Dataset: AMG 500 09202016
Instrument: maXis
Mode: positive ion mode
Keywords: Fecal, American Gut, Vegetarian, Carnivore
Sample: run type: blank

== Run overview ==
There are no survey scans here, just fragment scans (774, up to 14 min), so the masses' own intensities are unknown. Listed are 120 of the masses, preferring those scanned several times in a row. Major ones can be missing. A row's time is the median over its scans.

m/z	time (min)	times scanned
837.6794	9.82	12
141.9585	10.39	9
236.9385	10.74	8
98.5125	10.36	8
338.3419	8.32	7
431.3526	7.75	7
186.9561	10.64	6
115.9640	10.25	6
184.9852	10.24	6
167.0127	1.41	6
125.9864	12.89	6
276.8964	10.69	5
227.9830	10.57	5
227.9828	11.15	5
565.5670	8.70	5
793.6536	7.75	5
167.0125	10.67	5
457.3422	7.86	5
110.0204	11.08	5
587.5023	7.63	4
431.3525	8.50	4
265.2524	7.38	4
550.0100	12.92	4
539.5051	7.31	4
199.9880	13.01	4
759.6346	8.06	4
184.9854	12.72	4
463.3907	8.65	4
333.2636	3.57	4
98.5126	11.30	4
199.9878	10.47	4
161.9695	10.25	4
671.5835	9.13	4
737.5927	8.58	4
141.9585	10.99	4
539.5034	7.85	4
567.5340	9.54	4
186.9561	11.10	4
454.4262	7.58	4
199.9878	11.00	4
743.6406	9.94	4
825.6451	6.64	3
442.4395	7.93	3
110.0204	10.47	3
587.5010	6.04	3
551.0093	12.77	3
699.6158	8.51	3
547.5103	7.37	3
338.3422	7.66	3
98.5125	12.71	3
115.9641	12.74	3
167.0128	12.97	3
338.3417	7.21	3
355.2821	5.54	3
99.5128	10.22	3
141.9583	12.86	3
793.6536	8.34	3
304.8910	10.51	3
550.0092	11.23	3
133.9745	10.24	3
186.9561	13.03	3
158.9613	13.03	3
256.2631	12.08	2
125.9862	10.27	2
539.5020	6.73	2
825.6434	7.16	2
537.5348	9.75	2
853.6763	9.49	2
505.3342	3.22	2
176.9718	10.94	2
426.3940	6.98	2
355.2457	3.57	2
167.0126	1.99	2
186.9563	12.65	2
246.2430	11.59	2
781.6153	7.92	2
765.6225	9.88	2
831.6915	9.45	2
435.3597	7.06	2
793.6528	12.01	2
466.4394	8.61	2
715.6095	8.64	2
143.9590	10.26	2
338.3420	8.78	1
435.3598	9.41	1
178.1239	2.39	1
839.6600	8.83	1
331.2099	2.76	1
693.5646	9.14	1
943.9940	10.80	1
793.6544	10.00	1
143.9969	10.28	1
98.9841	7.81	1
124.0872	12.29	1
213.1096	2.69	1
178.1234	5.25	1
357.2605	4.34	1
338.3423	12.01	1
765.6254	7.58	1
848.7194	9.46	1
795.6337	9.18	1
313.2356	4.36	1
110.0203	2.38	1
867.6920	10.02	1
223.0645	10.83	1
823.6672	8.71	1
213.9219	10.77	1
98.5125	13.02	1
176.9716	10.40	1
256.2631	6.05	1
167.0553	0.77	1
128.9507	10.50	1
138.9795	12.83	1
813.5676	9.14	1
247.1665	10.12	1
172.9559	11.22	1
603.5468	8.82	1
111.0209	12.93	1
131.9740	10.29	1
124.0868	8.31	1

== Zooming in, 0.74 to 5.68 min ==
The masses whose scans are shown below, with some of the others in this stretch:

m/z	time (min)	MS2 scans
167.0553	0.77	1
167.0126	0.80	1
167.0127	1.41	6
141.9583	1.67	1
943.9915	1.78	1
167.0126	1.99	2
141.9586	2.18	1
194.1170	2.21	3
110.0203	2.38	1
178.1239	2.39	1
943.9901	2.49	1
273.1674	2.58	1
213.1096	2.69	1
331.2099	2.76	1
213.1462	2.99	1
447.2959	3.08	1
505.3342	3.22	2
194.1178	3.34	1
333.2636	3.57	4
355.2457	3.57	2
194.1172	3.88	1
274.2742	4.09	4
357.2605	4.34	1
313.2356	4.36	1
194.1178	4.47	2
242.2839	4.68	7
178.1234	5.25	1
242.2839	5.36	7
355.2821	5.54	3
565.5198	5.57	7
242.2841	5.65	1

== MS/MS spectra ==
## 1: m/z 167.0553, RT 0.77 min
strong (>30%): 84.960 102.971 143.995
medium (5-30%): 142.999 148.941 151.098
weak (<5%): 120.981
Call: Ion C6H7N4O2+, likely [M+H]+ of C6H6N4O2; structure open. Some main peaks are unassigned, so the spectrum may be mixed.

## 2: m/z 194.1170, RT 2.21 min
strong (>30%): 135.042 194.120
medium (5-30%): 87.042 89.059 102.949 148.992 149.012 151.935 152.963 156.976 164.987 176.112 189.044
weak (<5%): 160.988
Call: Precursor loses C3H9N to 135.042.

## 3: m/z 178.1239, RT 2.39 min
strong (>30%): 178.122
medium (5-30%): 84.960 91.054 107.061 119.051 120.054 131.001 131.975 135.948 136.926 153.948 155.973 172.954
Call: Precursor loses C3H9N to 119.051.

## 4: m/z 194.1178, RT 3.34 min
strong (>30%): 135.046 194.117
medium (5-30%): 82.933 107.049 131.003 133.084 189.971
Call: Best ion formula, uncertain: C11H16NO2+.

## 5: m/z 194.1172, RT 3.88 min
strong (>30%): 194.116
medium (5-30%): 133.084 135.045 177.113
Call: Ion formula C11H16NO2+; adduct and structure open.

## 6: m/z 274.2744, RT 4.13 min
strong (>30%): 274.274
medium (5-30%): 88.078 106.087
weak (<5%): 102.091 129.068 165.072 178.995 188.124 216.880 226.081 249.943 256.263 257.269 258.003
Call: Ion formula C16H36NO2+; adduct and structure open. This scan alone may not settle the call.

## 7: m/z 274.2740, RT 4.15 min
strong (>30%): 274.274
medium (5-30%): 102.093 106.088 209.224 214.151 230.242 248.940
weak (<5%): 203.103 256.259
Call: Ion formula C16H36NO2+; adduct and structure open.

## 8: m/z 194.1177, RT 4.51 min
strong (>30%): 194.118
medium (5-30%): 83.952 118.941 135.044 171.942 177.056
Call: Ion formula C11H16NO2+; adduct and structure open.

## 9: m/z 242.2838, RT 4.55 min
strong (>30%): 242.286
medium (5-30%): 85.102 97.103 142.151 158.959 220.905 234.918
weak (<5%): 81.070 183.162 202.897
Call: Unknown.

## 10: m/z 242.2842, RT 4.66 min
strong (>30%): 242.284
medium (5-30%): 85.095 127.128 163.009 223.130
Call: Ion formula C16H36N+; adduct and structure open.

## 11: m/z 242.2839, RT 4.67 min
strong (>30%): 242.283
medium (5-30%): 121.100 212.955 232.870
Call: Ion formula C16H36N+; adduct and structure open. This scan alone may not settle the call.

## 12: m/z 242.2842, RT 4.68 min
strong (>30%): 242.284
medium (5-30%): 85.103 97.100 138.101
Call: Ion formula C16H36N+; adduct and structure open.

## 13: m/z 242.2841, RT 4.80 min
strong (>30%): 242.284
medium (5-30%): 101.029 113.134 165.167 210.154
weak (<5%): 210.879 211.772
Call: Ion formula C16H36N+; adduct and structure open.

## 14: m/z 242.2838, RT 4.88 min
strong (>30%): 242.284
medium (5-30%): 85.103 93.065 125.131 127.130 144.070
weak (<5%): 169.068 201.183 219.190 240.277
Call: Ion formula C16H36N+; adduct and structure open.

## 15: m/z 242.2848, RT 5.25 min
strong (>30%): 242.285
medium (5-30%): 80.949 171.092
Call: Best ion formula, uncertain: C16H36N+. This scan alone may not settle the call.

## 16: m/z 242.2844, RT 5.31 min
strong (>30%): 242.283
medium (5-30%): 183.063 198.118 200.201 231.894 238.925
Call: Ion formula C16H36N+; adduct and structure open.

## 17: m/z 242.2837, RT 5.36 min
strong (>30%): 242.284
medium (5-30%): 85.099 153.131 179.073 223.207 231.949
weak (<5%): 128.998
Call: Best ion formula, uncertain: C16H36N+. This scan alone may not settle the call.

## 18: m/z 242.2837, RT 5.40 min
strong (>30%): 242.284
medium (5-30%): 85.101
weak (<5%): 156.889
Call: Ion formula C16H36N+; adduct and structure open. Class: Organonitrogen compounds. This scan alone may not settle the call.
Fragment ions:
242.284 precursor
85.101 C6H13+ (loss of C10H23N)

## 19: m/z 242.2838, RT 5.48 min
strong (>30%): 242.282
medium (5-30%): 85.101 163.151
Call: Ion formula C16H36N+; adduct and structure open. Class: Organonitrogen compounds. This scan alone may not settle the call.
Fragment ions:
242.282 precursor
85.101 C6H13+ (loss of C10H23N)

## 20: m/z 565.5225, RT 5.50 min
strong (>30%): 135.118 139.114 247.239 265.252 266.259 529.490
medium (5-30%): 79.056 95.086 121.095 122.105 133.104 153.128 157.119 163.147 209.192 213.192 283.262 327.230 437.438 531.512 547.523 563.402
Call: Best ion formula, uncertain: C36H69O4+.

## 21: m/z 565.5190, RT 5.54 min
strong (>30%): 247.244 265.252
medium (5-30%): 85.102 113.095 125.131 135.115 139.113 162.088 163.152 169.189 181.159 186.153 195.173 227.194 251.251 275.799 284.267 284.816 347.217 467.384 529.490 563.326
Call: Ion formula C36H69O4+; adduct and structure open.

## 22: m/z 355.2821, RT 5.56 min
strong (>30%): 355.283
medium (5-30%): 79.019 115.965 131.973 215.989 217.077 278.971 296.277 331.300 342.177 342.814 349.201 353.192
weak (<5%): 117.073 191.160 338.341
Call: Best ion formula, uncertain: C21H39O4+. This scan alone may not settle the call.

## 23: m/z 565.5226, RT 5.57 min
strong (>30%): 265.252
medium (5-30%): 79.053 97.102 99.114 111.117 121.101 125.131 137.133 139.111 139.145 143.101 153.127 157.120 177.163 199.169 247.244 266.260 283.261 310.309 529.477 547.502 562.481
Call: Ion formula C36H69O4+; adduct and structure open. Class: Fatty Acyls. This scan alone may not settle the call.
Fragment ions:
283.261 C18H35O2+
265.252 C18H33O+
199.169 C12H23O2+
177.163 C13H21+
153.127 C10H17O+
139.111 C9H15O+
137.133 C10H17+
121.101 C9H13+
111.117 C8H15+

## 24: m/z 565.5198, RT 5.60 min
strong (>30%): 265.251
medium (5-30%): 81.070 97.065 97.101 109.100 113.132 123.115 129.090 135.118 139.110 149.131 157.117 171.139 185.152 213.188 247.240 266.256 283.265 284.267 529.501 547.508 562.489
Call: Ion formula C36H69O4+; adduct and structure open. This scan alone may not settle the call.
Fragment ions:
547.508 C36H67O3+ (loss of H2O)
265.251 C18H33O+
129.090 C7H13O2+
113.132 C8H17+
109.100 C8H13+
97.101 C7H13+
97.065 C6H9O+
81.070 C6H9+

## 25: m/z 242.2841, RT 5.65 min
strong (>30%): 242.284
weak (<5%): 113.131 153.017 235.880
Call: Ion formula C16H36N+; adduct and structure open. This scan alone may not settle the call.

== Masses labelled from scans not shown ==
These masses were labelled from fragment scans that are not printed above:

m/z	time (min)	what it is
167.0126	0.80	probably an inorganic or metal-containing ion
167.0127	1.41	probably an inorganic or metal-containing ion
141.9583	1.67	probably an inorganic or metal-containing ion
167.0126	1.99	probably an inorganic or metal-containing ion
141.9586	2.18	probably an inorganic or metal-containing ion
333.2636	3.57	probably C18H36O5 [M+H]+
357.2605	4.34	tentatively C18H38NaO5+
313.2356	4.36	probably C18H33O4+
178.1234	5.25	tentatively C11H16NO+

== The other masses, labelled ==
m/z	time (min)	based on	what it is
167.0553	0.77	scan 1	probably C6H6N4O2 [M+H]+ (the spectrum may be mixed)
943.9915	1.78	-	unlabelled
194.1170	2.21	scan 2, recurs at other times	unlabelled (perhaps background, or a peak's tail)
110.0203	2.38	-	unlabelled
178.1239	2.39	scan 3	unlabelled
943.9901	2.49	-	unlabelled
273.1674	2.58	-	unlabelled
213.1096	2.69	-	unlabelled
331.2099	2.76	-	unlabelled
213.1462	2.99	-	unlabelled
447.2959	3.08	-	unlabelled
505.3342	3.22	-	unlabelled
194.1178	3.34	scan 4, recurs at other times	tentatively C11H16NO2+ (perhaps background, or a peak's tail)
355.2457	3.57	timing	probably [M+Na]+ of the molecule that gives 333.2636 (C18H36O5)
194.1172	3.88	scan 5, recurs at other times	probably C11H16NO2+ (perhaps background, or a peak's tail)
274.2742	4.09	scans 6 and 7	probably C16H36NO2+
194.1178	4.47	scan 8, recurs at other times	probably C11H16NO2+ (perhaps background, or a peak's tail)
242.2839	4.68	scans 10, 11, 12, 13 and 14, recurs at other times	probably C16H36N+ (perhaps background, or a peak's tail)
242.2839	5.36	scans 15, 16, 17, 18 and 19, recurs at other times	tentatively C16H36N+ (perhaps background, or a peak's tail)
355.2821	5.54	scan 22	tentatively C21H39O4+
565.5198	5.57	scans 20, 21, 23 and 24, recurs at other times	tentatively C36H69O4+ (perhaps background, or a peak's tail)
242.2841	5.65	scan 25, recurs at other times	probably C16H36N+ (perhaps background, or a peak's tail)

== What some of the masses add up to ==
- At 3.57 min, 2 masses probably come from one molecule, C18H36O5: 333.2636 [M+H]+ and 355.2457 [M+Na]+.